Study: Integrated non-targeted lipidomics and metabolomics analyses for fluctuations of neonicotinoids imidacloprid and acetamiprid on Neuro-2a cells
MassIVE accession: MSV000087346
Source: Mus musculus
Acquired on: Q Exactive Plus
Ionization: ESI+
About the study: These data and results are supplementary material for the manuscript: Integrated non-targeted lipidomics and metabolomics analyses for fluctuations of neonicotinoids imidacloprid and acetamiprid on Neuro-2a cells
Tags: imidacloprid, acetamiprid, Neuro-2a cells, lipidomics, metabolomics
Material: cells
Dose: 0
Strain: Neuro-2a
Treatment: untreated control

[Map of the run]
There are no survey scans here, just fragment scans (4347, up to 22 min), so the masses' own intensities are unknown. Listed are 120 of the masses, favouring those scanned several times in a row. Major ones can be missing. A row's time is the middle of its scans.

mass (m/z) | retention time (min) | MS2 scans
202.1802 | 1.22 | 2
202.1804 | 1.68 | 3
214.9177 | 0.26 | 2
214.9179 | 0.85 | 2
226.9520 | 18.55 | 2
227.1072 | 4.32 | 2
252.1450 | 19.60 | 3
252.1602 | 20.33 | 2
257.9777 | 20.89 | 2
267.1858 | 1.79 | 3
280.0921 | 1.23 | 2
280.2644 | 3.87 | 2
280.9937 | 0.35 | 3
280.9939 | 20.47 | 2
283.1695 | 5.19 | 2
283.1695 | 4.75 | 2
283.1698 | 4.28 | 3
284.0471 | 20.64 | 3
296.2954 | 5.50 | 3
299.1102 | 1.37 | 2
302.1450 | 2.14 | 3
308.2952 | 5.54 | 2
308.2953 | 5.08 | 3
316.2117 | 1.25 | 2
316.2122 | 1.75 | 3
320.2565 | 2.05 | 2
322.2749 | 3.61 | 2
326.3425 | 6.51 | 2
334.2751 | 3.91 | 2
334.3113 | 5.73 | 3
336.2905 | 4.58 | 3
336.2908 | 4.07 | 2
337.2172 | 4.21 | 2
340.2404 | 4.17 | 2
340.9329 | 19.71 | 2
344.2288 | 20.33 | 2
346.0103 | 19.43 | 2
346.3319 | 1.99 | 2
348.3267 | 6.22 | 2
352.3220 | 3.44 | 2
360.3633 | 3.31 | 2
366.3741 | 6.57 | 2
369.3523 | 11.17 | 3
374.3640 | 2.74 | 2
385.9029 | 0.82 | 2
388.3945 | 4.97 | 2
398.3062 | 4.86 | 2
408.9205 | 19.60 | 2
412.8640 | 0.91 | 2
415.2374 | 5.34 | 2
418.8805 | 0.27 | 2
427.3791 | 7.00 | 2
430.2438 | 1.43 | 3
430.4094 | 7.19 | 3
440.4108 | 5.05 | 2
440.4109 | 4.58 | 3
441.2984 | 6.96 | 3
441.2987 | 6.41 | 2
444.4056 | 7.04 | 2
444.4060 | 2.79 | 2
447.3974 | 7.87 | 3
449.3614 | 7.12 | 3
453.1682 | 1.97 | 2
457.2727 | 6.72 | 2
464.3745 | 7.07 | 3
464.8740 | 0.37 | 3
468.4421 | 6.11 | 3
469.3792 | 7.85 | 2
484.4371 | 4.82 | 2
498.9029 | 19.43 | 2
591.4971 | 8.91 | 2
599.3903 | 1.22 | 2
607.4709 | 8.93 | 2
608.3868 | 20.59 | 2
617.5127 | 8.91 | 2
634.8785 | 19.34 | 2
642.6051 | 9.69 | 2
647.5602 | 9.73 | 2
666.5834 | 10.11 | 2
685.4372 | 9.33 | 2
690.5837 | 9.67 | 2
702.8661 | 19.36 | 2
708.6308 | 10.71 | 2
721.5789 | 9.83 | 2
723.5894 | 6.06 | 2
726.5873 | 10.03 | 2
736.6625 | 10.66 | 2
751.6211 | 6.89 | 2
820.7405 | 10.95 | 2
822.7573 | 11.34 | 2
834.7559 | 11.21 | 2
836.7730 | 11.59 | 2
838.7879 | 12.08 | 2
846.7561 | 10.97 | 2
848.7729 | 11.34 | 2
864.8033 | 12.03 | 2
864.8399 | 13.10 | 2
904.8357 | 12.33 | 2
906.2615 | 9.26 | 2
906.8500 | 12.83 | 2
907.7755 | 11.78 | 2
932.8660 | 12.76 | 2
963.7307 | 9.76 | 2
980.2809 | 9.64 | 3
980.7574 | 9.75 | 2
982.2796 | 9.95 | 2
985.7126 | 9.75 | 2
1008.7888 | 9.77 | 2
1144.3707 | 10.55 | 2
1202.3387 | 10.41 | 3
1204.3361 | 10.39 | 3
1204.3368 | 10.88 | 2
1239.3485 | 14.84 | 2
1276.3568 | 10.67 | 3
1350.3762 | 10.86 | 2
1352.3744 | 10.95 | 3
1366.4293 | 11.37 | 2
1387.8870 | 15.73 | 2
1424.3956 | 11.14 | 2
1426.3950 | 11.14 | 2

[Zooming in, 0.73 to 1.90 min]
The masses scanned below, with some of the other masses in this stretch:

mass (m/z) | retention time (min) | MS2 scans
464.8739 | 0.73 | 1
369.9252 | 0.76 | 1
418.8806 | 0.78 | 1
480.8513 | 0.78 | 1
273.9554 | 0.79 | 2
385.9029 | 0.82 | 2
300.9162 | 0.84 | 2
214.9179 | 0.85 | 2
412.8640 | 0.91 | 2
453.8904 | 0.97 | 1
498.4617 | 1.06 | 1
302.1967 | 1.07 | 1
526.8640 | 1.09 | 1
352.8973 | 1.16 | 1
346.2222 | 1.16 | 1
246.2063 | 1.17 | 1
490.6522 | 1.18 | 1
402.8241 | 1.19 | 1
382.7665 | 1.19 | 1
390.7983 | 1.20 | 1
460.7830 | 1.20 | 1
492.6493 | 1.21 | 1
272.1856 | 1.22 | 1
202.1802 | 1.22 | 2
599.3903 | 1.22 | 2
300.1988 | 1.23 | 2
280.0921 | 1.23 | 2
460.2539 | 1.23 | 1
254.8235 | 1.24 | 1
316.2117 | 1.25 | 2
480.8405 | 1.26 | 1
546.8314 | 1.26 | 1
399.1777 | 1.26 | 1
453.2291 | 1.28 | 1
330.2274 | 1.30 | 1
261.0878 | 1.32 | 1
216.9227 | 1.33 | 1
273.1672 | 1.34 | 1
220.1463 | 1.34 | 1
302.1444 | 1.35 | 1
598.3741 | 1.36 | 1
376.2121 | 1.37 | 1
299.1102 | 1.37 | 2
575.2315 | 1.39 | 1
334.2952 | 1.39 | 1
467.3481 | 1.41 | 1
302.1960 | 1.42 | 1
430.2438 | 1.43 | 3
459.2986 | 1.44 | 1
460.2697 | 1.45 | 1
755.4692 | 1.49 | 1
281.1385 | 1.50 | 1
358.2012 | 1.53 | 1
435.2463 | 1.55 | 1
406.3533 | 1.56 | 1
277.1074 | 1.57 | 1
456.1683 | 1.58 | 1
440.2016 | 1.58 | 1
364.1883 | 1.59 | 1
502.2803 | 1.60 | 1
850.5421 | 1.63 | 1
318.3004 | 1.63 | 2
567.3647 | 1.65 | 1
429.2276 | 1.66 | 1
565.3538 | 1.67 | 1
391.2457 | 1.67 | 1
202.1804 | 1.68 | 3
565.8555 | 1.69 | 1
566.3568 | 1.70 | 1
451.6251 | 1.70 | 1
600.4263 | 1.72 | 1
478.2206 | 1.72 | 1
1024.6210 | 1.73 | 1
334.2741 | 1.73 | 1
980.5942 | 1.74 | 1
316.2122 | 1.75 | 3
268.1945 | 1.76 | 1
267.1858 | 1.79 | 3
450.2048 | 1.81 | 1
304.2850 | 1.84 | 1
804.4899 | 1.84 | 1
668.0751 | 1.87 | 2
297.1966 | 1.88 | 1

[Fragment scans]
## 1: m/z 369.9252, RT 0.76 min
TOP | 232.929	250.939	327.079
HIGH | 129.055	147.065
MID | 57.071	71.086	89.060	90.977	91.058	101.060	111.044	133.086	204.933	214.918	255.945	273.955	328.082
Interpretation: Fragments with one fitting formula: 129.055 C6H9O3+, 111.044 C6H7O2+, 101.060 C5H9O2+, 89.060 C4H9O2+, 71.086 C5H11+, 57.071 C4H9+. Possible markers: 89.060 (polyethylene glycol unit).

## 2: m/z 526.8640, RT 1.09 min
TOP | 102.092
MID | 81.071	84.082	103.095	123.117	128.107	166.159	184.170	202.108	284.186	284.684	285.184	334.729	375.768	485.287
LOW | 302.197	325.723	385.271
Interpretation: Fragments with one fitting formula: 166.159 C11H20N+, 102.092 C5H12NO+, 84.082 C5H10N+, 81.071 C6H9+. Possible markers: 84.082 (lysine or pipecolate immonium).

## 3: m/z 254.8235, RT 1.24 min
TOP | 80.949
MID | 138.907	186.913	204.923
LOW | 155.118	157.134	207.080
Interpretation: Reads as salt cluster ion (Cl4Na5+). Estimated probability 0.97.

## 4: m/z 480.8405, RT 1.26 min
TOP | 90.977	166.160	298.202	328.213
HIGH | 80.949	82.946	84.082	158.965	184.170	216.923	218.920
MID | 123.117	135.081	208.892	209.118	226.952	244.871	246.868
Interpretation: Fragments with one fitting formula: 166.160 C11H20N+, 84.082 C5H10N+. Possible markers: 84.082 (lysine or pipecolate immonium).

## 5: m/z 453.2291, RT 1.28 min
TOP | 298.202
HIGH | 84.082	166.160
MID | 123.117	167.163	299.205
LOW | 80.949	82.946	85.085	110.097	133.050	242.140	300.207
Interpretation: Tentative composition C21H35NNaO8+. What was isolated is the M+1 isotope of that ion. Estimated probability 0.72.

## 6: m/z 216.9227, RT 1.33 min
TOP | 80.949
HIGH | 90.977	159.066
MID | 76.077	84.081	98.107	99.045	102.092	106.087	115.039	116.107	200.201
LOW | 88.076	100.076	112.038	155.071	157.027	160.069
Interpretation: Not annotated.

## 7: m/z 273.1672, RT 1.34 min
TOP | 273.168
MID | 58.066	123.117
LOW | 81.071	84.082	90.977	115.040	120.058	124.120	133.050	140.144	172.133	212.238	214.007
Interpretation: Fragments with one fitting formula: 140.144 C9H18N+, 81.071 C6H9+, 58.066 C3H8N+.

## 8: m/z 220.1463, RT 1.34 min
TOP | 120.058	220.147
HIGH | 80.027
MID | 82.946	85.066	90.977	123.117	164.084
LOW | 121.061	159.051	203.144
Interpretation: Likely formula C11H22ClNO ([M+H]+, ion C11H23ClNO+). Estimated probability 0.78. Class: Piperidines.
Possible structures for C11H22ClNO [M+H]+ (probability): 0.18 CC1(C)CC(O)CC(C)(C)N1CCCl (in silico); 0.82 something else
Peak assignments: 80.027 C2H7ClN+ (loss of C9H16O); 85.066 C5H9O+ (loss of C6H14ClN); 120.058 C5H11ClN+ (loss of C6H12O); 164.084 C7H15ClNO+ (loss of C4H8); 220.147 C11H23ClNO+ (precursor)

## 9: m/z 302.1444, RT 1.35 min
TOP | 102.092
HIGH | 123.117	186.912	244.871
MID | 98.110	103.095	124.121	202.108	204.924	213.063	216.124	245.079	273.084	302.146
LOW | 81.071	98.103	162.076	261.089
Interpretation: Fragments with one fitting formula: 102.092 C5H12NO+.

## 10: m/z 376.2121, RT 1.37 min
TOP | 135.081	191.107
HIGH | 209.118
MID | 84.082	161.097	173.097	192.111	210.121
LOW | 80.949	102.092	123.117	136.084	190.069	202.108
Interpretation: The ion is C21H30NO5+. Estimated probability 1.00. Class: Benzene and substituted derivatives.
Peak assignments: 135.081 C9H11O+; 161.097 C11H13O+; 173.097 C12H13O+; 191.107 C12H15O2+ (loss of C9H15NO3); 209.118 C12H17O3+ (loss of C9H13NO2)

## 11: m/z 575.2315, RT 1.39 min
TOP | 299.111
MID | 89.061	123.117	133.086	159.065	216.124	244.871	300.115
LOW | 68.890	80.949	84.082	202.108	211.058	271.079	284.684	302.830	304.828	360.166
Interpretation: Tentative composition C24H40NaO14+. Estimated probability 0.71.
Peak assignments: 89.061 C4H9O2+; 133.086 C6H13O3+; 159.065 C7H11O4+; 299.111 C12H20NaO7+

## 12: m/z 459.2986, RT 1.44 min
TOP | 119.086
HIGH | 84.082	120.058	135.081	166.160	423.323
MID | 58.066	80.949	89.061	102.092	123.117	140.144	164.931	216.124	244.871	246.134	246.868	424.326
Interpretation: Losses from the precursor: HCl to 423.323. Fragments with one fitting formula: 166.160 C11H20N+, 140.144 C9H18N+, 135.081 C9H11O+, 119.086 C9H11+, 102.092 C5H12NO+, 89.061 C4H9O2+, 84.082 C5H10N+, 58.066 C3H8N+. Possible markers: 84.082 (lysine or pipecolate immonium).

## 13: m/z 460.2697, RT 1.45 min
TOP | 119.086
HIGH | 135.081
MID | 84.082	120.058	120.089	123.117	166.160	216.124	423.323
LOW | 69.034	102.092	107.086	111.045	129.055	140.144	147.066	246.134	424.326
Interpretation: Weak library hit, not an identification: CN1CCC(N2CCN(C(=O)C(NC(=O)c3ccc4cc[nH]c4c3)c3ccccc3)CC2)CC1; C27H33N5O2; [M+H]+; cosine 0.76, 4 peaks. Candidate ion formulas, none certain: C26H38NO6+, score 0.59. Assuming C26H38NO6+: peaks explained: 216.124 C10H18NO4+, 166.160 C11H20N+, 140.144 C9H18N+, 135.081 C9H11O+, 129.055 C6H9O3+, 119.086 C9H11+, 84.082 C5H10N+.

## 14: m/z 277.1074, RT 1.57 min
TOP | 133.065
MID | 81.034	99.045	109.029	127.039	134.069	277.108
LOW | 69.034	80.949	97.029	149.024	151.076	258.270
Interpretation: The ion is C15H17O5+. Estimated probability 0.99.
Peak assignments: 81.034 C5H5O+ (loss of C10H12O4); 99.045 C5H7O2+ (loss of C10H10O3); 109.029 C6H5O2+ (loss of C9H12O3); 127.039 C6H7O3+ (loss of C9H10O2); 133.065 C9H9O+ (loss of C6H8O4); 277.108 C15H17O5+ (precursor)

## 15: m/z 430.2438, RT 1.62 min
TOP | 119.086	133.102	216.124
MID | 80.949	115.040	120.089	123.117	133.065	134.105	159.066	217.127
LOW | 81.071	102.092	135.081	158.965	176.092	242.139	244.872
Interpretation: Tentative composition C21H36NO8+. This scan alone may not settle the call. Estimated probability 0.71.
Possible structures for C21H35NO8 [M+H]+ (probability): 0.17 COC(=O)CCC(=O)OCCN1C(C)(C)CC(OC(=O)CCC(=O)OC)CC1(C)C; 0.04 CC1(C)CC(OC(=O)CCCC(=O)O)CC(C)(C)N1CCOC(=O)CCCC(=O)O (in silico); 0.79 something else
Peak assignments: 115.040 C5H7O3+; 119.086 C9H11+; 133.065 C9H9O+; 133.102 C10H13+; 135.081 C9H11O+; 159.066 C7H11O4+; 176.092 C7H14NO4+; 216.124 C10H18NO4+

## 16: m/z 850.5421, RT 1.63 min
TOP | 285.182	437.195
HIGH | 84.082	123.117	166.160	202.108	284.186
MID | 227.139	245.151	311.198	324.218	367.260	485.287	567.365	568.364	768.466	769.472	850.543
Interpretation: Fragments with one fitting formula: 166.160 C11H20N+, 84.082 C5H10N+. Possible markers: 84.082 (lysine or pipecolate immonium).

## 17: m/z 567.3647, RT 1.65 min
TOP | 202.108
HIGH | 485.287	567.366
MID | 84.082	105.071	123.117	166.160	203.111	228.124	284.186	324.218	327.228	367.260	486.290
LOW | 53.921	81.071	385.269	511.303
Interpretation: Likely formula C30H50N2O8 ([M+H]+, ion C30H51N2O8+). Estimated probability 0.89.
Peak assignments: 84.082 C5H10N+; 105.071 C8H9+; 166.160 C11H20N+; 202.108 C9H16NO4+; 228.124 C11H18NO4+; 284.186 C15H26NO4+; 324.218 C18H30NO4+; 327.228 C17H31N2O4+; 367.260 C20H35N2O4+; 485.287 C24H41N2O8+ (loss of C6H10); 567.366 C30H51N2O8+ (precursor)

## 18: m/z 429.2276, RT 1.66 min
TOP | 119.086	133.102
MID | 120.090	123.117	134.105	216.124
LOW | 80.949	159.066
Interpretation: Tentative composition C25H33O6+. Estimated probability 0.66.
Peak assignments: 119.086 C9H11+; 133.102 C10H13+

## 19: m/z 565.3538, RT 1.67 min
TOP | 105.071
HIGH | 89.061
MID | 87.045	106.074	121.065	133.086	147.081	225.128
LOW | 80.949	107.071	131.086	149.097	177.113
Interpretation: Fragments with one fitting formula: 133.086 C6H13O3+, 121.065 C8H9O+, 105.071 C8H9+, 89.061 C4H9O2+, 87.045 C4H7O2+. Possible markers: 133.086 (polyethylene glycol unit), 89.061 (polyethylene glycol unit).

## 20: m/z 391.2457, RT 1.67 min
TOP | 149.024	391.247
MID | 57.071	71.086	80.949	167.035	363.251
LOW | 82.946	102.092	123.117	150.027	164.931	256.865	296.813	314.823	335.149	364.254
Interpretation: Tentative composition C21H36NaO5+. This spectrum alone may not be enough to confirm it. Estimated probability 0.64.
Possible structures for C21H36O5 [M+Na]+ (probability): 0.05 1,2r-diacetoxy-4r-hydroxy-n-heptadeca-16-yne, C#CCCCCCCCCCCCC(O)CC(COC(C)=O)OC(C)=O; 0.05 [(2R,4R)-2-acetyloxy-1-hydroxyheptadec-16-yn-4-yl] acetate, C#CCCCCCCCCCCCC(CC(CO)OC(C)=O)OC(C)=O; 0.90 something else
Peak assignments: 57.071 C4H9+; 71.086 C5H11+; 149.024 C8H5O3+; 167.035 C8H7O4+; 363.251 C20H36NaO4+ (loss of CO); 391.247 C21H36NaO5+ (precursor)

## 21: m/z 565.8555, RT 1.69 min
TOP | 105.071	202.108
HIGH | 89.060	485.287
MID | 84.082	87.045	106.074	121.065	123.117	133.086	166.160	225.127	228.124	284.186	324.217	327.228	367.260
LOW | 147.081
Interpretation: Fragments with one fitting formula: 166.160 C11H20N+, 133.086 C6H13O3+, 121.065 C8H9O+, 105.071 C8H9+, 89.060 C4H9O2+, 87.045 C4H7O2+, 84.082 C5H10N+. Possible markers: 89.060 (polyethylene glycol unit).

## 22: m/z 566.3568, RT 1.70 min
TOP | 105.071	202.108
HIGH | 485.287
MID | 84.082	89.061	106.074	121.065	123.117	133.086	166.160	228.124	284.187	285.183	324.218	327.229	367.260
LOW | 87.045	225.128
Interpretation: Fragments with one fitting formula: 166.160 C11H20N+, 133.086 C6H13O3+, 121.065 C8H9O+, 105.071 C8H9+, 89.061 C4H9O2+, 84.082 C5H10N+. Possible markers: 89.061 (polyethylene glycol unit).

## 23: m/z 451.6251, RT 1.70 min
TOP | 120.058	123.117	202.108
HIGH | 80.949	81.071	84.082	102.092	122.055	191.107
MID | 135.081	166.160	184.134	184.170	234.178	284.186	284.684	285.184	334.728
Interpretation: Fragments with one fitting formula: 166.160 C11H20N+, 135.081 C9H11O+, 102.092 C5H12NO+, 84.082 C5H10N+, 81.071 C6H9+. Possible markers: 84.082 (lysine or pipecolate immonium).

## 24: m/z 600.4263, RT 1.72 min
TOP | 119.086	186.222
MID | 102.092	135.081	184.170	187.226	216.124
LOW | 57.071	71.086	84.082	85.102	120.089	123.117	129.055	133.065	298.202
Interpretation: Candidate ion formulas, none certain: C36H58NO6+, score 0.75. Assuming C36H58NO6+: assigned product ions: 298.202 C16H28NO4+, 216.124 C10H18NO4+, 186.222 C12H28N+, 184.170 C11H22NO+, 135.081 C9H11O+, 119.086 C9H11+, 71.086 C5H11+.

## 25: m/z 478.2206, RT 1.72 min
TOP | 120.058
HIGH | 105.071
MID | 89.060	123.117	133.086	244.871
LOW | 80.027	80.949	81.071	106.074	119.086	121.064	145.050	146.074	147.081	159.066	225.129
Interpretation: Fragments with one fitting formula: 105.071 C8H9+, 89.060 C4H9O2+.

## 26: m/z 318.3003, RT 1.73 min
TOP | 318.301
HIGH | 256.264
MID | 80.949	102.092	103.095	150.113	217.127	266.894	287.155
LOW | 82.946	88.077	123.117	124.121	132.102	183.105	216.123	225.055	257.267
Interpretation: Tentative composition C18H40NO3+.

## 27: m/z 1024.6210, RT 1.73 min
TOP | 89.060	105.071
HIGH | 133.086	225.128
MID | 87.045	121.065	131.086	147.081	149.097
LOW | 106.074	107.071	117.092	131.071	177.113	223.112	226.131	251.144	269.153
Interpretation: Fragments with one fitting formula: 131.086 C10H11+, 121.065 C8H9O+, 105.071 C8H9+, 89.060 C4H9O2+, 87.045 C4H7O2+. Possible markers: 89.060 (polyethylene glycol unit).

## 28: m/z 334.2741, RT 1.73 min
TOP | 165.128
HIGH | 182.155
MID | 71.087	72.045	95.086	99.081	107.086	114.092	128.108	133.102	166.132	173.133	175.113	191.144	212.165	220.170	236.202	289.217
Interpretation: Candidate ion formulas, none certain: C21H36NO2+, score 0.86. Top candidate: [M+H]+ of C21H35NO2. Assuming C21H36NO2+: assigned product ions: 289.217 C19H29O2+, 236.202 C15H26NO+, 220.170 C14H22NO+, 212.165 C12H22NO2+, 191.144 C13H19O+, 182.155 C11H20NO+, 175.113 C12H15O+, 173.133 C13H17+, 165.128 C11H17O+, 133.102 C10H13+, 128.108 C7H14NO+, 114.092 C6H12NO+, 107.086 C8H11+, 99.081 C6H11O+, 95.086 C7H11+, 72.045 C3H6NO+, 71.087 C5H11+. Losses from the precursor: C2H7N to 289.217.

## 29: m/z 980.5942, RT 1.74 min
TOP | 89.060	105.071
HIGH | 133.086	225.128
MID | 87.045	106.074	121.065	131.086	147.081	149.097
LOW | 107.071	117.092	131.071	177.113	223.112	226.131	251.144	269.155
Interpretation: Fragments with one fitting formula: 149.097 C10H13O+, 131.086 C10H11+, 121.065 C8H9O+, 105.071 C8H9+, 89.060 C4H9O2+, 87.045 C4H7O2+. Possible markers: 89.060 (polyethylene glycol unit).

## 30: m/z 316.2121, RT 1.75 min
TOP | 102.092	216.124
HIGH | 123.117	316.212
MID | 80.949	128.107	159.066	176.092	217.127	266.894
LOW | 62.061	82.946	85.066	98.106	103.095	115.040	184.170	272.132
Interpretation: [M+H]+ of C16H29NO5; best candidate, uncertain: COC(=O)CCC(=O)OCCN1C(C)(C)CC(O)CC1(C)C. Estimated probability 0.60. Class: Fatty Acyls.
Possible structures for C16H29NO5 [M+H]+ (probability): 0.60 COC(=O)CCC(=O)OCCN1C(C)(C)CC(O)CC1(C)C; 0.07 C=C(CC(=O)OC)OOCCN1C(C)(C)CC(O)CC1(C)C; 0.05 COC(=O)CCC(=O)OCCN1C(C)(C)CCC(O)C1(C)C; 0.28 something else
Peak assignments: 62.061 C2H8NO+; 102.092 C5H12NO+; 115.040 C5H7O3+; 128.107 C7H14NO+ (loss of C9H16O4); 159.066 C7H11O4+ (loss of C9H19NO); 176.092 C7H14NO4+ (loss of C9H16O); 216.124 C10H18NO4+ (loss of C6H12O); 316.212 C16H30NO5+ (precursor)

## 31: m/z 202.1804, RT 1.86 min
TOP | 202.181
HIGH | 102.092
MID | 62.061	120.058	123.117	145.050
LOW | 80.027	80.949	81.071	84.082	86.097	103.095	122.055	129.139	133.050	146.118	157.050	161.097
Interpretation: Formula C11H23NO2, ion [M+H]+. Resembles 4-Hydroxy-1-(2-hydroxyethyl)-2,2,6,6-tetramethylpiperidine (CC1(C)CC(O)CC(C)(C)N1CCO) but not peak for peak; possibly an isomer.
Peak assignments: 62.061 C2H8NO+ (loss of C9H16O); 81.071 C6H9+; 84.082 C5H10N+ (loss of C6H14O2); 102.092 C5H12NO+ (loss of C6H12O); 146.118 C7H16NO2+ (loss of C4H8); 202.181 C11H24NO2+ (precursor)

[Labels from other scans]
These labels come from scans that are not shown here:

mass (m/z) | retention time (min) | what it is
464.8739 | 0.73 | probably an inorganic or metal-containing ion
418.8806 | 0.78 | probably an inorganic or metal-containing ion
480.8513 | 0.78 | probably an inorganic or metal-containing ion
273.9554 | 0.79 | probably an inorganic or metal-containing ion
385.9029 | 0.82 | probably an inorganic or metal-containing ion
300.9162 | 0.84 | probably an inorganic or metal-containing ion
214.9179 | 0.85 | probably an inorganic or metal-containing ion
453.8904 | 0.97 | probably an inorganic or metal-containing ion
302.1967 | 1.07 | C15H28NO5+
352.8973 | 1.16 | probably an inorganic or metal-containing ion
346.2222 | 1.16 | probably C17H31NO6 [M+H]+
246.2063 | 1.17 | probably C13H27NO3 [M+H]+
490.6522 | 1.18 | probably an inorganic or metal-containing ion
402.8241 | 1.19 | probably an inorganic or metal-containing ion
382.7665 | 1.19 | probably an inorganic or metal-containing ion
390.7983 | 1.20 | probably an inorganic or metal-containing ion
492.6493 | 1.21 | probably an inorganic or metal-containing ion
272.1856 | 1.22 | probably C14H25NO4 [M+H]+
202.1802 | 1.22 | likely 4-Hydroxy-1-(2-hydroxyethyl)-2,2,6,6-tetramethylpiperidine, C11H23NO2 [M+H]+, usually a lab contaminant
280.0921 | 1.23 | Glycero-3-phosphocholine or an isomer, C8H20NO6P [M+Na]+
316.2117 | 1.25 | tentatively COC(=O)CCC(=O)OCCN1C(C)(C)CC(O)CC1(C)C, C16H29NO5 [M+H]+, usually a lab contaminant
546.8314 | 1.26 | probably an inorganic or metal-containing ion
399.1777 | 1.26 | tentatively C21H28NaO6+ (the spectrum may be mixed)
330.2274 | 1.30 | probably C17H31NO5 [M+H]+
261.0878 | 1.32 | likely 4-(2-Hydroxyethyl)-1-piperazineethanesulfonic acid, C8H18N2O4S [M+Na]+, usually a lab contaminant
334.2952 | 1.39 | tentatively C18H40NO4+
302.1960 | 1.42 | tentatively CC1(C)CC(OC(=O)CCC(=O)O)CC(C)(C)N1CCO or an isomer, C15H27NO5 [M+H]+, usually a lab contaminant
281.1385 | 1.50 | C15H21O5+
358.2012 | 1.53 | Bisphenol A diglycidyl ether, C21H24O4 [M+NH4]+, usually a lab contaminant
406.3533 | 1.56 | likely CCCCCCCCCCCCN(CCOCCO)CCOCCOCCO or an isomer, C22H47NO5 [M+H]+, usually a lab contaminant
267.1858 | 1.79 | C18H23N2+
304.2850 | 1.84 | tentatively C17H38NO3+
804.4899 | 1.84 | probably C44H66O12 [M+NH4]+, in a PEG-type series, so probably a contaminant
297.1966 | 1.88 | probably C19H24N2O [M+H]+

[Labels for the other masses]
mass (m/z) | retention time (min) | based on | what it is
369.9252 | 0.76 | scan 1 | unknown
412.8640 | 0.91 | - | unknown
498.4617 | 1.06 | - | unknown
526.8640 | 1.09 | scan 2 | unknown
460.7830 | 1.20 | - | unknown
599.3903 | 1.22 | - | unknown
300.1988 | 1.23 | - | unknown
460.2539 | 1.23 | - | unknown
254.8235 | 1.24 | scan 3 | probably a salt cluster ion
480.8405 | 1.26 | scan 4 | unknown
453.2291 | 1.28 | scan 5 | perhaps an isotope peak of C21H35NNaO8+
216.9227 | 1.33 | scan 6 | unknown
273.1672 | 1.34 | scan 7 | unknown
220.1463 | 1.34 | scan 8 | probably C11H22ClNO [M+H]+
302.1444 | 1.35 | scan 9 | unknown
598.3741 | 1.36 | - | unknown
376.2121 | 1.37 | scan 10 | C21H30NO5+
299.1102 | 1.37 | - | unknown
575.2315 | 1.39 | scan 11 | tentatively C24H40NaO14+
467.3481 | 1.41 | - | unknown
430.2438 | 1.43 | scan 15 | tentatively C21H36NO8+
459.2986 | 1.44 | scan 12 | unknown
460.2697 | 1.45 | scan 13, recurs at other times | unknown (perhaps background, or a peak's tail)
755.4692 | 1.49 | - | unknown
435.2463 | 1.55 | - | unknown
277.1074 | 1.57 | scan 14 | C15H17O5+
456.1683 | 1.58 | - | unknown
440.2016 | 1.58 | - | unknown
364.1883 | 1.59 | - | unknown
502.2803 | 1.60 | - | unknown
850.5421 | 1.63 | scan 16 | unknown
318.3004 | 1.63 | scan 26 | tentatively C18H40NO3+
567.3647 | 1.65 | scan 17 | probably C30H50N2O8 [M+H]+
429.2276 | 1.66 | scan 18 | tentatively C25H33O6+
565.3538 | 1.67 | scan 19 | unknown
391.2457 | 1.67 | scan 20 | tentatively C21H36NaO5+
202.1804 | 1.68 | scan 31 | tentatively 4-Hydroxy-1-(2-hydroxyethyl)-2,2,6,6-tetramethylpiperidine or an isomer, C11H23NO2 [M+H]+, usually a lab contaminant
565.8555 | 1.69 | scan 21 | unknown
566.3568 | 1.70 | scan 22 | unknown
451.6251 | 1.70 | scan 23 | unknown
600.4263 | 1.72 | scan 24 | unknown
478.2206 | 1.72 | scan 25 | unknown
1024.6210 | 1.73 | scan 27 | unknown
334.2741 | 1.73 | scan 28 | unknown
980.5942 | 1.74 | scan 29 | unknown
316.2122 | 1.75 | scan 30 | tentatively COC(=O)CCC(=O)OCCN1C(C)(C)CC(O)CC1(C)C, C16H29NO5 [M+H]+, usually a lab contaminant
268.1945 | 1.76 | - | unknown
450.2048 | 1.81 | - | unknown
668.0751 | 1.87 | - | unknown